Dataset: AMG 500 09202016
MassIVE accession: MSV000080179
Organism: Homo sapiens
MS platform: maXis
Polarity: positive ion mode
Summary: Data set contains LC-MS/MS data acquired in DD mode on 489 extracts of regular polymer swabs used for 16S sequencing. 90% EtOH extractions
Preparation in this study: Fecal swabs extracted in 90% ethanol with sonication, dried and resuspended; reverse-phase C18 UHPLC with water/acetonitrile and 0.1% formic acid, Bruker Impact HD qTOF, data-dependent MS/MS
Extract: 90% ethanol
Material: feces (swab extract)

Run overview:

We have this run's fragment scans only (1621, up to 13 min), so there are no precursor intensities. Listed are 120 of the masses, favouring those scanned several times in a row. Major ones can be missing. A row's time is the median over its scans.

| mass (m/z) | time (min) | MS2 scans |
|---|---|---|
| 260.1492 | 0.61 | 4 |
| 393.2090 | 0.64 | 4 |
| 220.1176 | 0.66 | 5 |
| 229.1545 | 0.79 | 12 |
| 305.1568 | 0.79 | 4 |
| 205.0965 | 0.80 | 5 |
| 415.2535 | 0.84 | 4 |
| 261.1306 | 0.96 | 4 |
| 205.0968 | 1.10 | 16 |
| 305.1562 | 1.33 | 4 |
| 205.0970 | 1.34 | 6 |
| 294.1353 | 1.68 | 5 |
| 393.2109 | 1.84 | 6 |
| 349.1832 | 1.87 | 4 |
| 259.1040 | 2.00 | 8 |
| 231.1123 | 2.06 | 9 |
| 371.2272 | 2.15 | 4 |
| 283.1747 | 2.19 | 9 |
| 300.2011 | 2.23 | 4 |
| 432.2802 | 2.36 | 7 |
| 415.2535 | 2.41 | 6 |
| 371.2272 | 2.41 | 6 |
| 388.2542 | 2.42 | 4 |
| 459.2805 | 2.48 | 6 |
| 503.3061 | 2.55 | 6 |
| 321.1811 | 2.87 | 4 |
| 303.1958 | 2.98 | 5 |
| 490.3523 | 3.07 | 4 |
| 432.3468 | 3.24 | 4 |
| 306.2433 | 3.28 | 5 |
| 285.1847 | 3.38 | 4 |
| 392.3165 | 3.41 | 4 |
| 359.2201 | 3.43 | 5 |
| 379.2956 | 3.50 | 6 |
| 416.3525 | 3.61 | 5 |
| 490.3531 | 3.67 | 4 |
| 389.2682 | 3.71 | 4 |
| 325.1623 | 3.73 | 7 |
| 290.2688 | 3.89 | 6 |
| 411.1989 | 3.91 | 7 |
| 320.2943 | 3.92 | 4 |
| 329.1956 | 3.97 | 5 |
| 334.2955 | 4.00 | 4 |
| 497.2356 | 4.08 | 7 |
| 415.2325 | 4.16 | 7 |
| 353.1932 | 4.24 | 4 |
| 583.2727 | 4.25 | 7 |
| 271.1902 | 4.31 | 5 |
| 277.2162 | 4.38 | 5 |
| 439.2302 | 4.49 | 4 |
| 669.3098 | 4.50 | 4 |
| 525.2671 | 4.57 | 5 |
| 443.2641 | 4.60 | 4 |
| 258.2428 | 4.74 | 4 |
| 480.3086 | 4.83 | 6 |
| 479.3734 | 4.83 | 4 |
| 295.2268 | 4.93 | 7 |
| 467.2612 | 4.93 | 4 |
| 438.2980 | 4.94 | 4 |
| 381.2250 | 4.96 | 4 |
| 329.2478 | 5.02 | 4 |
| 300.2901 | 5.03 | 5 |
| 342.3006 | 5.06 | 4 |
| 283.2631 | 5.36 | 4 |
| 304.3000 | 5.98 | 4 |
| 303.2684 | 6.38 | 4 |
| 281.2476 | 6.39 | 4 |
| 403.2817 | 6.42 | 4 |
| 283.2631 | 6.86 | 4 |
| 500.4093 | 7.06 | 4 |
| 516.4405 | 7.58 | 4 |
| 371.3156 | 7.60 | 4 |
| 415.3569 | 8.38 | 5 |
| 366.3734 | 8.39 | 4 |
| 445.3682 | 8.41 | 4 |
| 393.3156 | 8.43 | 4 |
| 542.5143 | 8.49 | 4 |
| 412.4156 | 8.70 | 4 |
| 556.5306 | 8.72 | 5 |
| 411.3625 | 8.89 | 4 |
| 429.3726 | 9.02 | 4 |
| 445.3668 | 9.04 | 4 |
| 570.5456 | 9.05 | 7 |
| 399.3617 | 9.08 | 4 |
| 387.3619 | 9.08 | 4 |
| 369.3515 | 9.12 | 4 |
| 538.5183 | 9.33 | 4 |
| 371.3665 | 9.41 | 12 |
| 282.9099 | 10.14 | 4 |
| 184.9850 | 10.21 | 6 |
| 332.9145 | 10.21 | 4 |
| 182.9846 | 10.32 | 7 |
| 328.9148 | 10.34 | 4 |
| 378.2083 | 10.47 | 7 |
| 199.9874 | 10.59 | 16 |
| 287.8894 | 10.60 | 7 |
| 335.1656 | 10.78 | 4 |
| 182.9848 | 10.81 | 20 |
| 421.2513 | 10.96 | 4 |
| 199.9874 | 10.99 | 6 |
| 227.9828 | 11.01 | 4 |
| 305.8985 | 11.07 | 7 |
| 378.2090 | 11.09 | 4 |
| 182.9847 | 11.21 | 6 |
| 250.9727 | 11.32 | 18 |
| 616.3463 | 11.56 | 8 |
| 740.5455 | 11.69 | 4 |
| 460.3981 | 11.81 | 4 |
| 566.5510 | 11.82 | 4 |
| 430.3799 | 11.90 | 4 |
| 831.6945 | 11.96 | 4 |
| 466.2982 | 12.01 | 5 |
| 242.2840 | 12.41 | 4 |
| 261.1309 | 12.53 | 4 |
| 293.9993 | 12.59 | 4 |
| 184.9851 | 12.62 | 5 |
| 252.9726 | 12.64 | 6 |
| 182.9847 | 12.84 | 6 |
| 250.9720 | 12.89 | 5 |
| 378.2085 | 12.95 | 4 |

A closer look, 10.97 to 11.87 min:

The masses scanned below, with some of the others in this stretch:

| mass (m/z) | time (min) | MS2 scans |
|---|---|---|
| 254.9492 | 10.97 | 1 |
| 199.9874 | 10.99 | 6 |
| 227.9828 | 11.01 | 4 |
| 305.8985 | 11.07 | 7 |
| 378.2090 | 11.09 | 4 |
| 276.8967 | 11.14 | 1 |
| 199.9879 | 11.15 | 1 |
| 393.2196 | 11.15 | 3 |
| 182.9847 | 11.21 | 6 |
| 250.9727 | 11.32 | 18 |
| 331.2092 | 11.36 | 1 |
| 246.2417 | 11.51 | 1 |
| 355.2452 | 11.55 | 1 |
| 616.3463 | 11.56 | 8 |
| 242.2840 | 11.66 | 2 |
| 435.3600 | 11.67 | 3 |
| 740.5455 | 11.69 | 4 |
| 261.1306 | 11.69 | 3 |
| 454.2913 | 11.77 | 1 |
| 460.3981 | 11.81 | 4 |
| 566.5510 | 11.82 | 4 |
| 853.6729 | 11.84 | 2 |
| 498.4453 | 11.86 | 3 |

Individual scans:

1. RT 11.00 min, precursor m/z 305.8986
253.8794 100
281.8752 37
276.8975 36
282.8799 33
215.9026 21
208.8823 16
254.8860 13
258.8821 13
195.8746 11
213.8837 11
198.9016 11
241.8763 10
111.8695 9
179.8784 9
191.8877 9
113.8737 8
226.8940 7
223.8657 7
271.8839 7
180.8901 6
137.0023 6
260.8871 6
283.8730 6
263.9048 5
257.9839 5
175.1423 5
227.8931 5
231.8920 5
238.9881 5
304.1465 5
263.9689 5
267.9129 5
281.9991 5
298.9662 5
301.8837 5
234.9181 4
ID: Likely inorganic or metal-containing ion. This scan alone may not settle the call. (p = 0.78)

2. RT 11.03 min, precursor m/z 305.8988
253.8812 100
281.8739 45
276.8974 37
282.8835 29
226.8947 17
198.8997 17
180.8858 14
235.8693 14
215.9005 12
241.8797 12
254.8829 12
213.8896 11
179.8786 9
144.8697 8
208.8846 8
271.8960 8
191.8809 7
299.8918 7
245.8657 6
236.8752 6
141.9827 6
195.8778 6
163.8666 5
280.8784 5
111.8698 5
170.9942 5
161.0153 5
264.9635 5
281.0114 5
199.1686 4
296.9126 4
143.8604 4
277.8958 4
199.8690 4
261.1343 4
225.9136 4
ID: Likely inorganic or metal-containing ion. (p = 0.80)

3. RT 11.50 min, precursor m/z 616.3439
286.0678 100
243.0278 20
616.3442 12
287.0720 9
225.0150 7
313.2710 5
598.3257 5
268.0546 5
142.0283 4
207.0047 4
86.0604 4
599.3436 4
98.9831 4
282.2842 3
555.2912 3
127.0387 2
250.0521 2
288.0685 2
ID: C27H55NO12P+; most likely C27H54NO12P as [M+H]+. No structure assigned. (p = 0.78). Likely class: Glycerophospholipids.
Fragment ions:
- 207.0047 = C6H8O6P+
- 225.0150 = C6H10O7P+
- 243.0278 = C13H7O5+
- 286.0678 = C8H17NO8P+
- 313.2710 = C19H37O3+
- 616.3442 = C27H55NO12P+ (precursor)

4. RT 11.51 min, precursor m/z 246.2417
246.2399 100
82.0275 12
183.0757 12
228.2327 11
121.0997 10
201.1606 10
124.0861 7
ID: Composition C14H32NO2+; not identified further. This scan alone may not settle the call.

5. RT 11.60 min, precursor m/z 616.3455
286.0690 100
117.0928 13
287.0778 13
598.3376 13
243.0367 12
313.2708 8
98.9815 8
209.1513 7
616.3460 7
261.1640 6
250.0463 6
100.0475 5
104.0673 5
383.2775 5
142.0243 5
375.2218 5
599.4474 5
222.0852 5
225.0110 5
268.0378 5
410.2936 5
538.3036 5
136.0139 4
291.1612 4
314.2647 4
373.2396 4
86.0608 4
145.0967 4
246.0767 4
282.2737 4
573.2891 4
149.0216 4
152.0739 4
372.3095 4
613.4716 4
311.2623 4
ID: C27H55NO12P+; most likely C27H54NO12P as [M+H]+. No structure assigned. This scan alone may not settle the call. (p = 0.74).
Fragment ions:
- 149.0216 = C8H5O3+
- 243.0367 = C9H9NO7+•
- 250.0463 = C8H13NO6P+
- 286.0690 = C15H12NO5+
- 287.0778 = C15H13NO5+•
- 313.2708 = C19H37O3+
- 372.3095 = C21H42NO4+
- 383.2775 = C22H39O5+
- 616.3460 = C27H55NO12P+ (precursor)

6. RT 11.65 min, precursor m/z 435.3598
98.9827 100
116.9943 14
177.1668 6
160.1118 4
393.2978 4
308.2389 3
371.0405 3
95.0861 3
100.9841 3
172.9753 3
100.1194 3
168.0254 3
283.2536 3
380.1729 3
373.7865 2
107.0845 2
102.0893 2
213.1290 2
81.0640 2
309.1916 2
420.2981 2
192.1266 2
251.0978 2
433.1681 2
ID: Tentatively Tris(2-ethylhexyl)phosphate, CCCCC(CC)COP(=O)(OCC(CC)CCCC)OCC(CC)CCCC (C24H51O4P, [M+H]+). (p = 0.52). Likely class: Organic phosphoric acids and derivatives. This scan alone may not settle the call.
Fragment ions:
- 98.9827 = H4O4P+
Possible structures for C24H51O4P [M+H]+ (probability):
- Tris(2-ethylhexyl)phosphate, CCCCC(CC)COP(=O)(OCC(CC)CCCC)OCC(CC)CCCC, p=0.52
- bis(2-ethylhexyl) octyl phosphate, CCCCCCCCOP(=O)(OCC(CC)CCCC)OCC(CC)CCCC, p=0.03
- something else, p=0.45

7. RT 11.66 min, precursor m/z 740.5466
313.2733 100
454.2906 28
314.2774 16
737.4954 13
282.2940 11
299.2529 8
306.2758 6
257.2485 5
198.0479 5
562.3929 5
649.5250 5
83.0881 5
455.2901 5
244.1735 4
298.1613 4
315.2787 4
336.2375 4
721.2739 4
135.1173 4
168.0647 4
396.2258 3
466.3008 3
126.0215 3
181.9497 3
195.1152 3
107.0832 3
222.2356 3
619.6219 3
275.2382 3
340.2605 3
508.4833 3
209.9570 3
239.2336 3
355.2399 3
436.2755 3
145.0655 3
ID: Best ion formula, uncertain: C38H79NO10P+. This scan alone may not settle the call. (p = 0.81).
Fragment ions:
- 306.2758 = C20H36NO+
- 313.2733 = C22H35N+•
- 454.2906 = C21H45NO7P+

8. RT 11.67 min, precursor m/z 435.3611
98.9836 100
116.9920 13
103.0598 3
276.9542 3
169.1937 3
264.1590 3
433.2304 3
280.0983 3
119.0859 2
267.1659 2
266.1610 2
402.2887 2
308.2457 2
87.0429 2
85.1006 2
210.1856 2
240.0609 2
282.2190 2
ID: C24H52O4P+; most likely C24H51O4P as [M+H]+. No structure assigned. This scan alone may not settle the call. (p = 0.80).
Fragment ions:
- 98.9836 = H4O4P+
Possible structures for C24H51O4P [M+H]+ (probability):
- Tris(2-ethylhexyl)phosphate, CCCCC(CC)COP(=O)(OCC(CC)CCCC)OCC(CC)CCCC, p=0.29
- didodecyl hydrogen phosphate, CCCCCCCCCCCCOP(=O)(O)OCCCCCCCCCCCC, p=0.03
- trioctyl phosphate, CCCCCCCCOP(=O)(OCCCCCCCC)OCCCCCCCC, p=0.03
- something else, p=0.65

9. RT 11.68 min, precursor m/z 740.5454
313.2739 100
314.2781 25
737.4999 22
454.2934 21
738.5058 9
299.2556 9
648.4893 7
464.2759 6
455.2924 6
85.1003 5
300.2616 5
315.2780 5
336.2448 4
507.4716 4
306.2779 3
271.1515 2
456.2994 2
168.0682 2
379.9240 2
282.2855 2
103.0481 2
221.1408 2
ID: Best ion formula, uncertain: C38H79NO10P+. This scan alone may not settle the call. (p = 0.84).
Fragment ions:
- 85.1003 = C6H13+
- 299.2556 = C18H35O3+
- 313.2739 = C22H35N+•
- 648.4893 = C35H71NO7P+ loss of C3H8O3

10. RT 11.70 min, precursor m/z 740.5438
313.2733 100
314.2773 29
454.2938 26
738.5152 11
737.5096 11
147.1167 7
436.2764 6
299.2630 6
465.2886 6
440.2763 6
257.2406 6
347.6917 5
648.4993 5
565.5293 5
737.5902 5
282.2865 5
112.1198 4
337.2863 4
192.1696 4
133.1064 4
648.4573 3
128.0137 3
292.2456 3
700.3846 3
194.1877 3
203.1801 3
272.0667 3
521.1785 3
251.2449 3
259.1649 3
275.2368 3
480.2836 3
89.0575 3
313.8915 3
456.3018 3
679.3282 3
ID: Best ion formula, uncertain: C38H79NO10P+. (p = 0.86). Likely class: Glycerophospholipids.
Fragment ions:
- 147.1167 = C11H15+
- 313.2733 = C22H35N+•
- 337.2863 = C25H37+
- 440.2763 = C20H43NO7P+

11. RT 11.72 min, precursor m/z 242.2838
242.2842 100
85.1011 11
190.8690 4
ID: Composition C16H36N+; not identified further. (p = 0.98). Likely class: Organonitrogen compounds. This scan alone may not settle the call.
Fragment ions:
- 85.1011 = C6H13+
- 242.2842 = C16H36N+ (precursor)

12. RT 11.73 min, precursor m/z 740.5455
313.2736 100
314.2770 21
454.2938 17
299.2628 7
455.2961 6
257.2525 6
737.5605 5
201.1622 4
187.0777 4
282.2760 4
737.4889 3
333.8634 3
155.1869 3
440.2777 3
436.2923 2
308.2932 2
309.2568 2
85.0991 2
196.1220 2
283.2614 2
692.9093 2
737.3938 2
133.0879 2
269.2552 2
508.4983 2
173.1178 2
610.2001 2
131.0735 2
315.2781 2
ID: Best ion formula, uncertain: C38H79NO10P+. (p = 0.84). Likely class: Glycerophospholipids. This scan alone may not settle the call.
Fragment ions:
- 201.1622 = C15H21+
- 313.2736 = C22H35N+•

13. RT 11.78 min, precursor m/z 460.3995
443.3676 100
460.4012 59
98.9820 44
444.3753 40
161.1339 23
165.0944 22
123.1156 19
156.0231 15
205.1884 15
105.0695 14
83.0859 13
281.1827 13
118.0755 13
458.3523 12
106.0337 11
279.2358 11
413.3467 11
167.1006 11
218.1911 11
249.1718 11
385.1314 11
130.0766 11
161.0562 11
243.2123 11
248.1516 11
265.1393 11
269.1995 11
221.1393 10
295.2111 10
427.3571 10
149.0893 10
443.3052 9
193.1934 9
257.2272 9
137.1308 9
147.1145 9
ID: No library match. No formula scored well. Small ions: 123.1156 C9H15+, 105.0695 C8H9+.

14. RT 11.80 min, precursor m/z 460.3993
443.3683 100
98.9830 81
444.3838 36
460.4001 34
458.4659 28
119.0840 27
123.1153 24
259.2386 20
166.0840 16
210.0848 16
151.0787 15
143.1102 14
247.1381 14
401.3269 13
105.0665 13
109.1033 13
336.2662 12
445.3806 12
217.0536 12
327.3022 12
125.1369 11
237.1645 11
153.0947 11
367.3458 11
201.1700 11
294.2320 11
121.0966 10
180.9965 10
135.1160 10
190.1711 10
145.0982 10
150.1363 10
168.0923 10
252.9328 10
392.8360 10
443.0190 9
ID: Best ion formula, uncertain: C26H54NO5+.

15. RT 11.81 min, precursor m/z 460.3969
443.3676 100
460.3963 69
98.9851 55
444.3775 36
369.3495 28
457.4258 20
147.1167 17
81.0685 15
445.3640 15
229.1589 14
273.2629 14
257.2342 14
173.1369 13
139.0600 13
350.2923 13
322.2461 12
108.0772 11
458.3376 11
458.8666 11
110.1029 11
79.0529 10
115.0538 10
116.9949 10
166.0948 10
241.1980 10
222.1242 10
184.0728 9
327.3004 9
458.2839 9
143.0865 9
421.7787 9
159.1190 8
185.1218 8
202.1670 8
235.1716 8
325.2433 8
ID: Best ion formula, uncertain: C26H54NO5+. This scan alone may not settle the call.

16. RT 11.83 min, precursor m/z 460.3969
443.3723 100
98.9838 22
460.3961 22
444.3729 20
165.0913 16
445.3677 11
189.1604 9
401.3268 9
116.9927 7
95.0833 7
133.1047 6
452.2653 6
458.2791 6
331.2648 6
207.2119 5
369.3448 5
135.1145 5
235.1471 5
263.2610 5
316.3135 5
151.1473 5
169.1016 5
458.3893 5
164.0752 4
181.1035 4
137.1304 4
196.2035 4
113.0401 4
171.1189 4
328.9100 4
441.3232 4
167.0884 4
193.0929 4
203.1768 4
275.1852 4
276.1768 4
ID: Best ion formula, uncertain: C26H54NO5+. This scan alone may not settle the call. (p = 0.72).
Fragment ions:
- 151.1473 = C11H19+
- 443.3723 = C26H51O5+ loss of NH3

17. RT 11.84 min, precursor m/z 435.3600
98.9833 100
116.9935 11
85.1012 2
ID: C24H52O4P+; most likely C24H51O4P as [M+H]+. No structure assigned. (p = 0.89).
Fragment ions:
- 98.9833 = H4O4P+

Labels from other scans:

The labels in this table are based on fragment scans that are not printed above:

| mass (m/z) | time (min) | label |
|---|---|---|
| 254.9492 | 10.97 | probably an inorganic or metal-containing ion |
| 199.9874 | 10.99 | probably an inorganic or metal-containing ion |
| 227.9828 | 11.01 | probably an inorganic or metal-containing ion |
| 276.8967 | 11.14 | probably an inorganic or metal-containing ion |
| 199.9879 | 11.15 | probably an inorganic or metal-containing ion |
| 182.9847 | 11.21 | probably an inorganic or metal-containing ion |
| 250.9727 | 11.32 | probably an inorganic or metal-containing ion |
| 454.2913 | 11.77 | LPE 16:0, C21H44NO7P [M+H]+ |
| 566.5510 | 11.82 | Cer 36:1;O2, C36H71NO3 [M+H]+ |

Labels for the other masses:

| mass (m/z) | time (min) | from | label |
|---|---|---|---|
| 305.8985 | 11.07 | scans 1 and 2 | probably an inorganic or metal-containing ion |
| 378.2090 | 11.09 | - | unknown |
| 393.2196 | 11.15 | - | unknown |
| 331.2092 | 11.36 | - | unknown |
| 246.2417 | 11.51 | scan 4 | probably C14H32NO2+ |
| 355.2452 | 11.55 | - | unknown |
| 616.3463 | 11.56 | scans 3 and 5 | probably C27H54NO12P [M+H]+ |
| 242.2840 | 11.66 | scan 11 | probably C16H36N+ |
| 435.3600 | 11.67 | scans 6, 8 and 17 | tentatively Tris(2-ethylhexyl)phosphate, C24H51O4P [M+H]+, usually a lab contaminant |
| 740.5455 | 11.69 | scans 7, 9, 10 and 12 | tentatively C38H79NO10P+ |
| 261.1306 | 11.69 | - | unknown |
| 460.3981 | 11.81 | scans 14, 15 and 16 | tentatively C26H54NO5+ |
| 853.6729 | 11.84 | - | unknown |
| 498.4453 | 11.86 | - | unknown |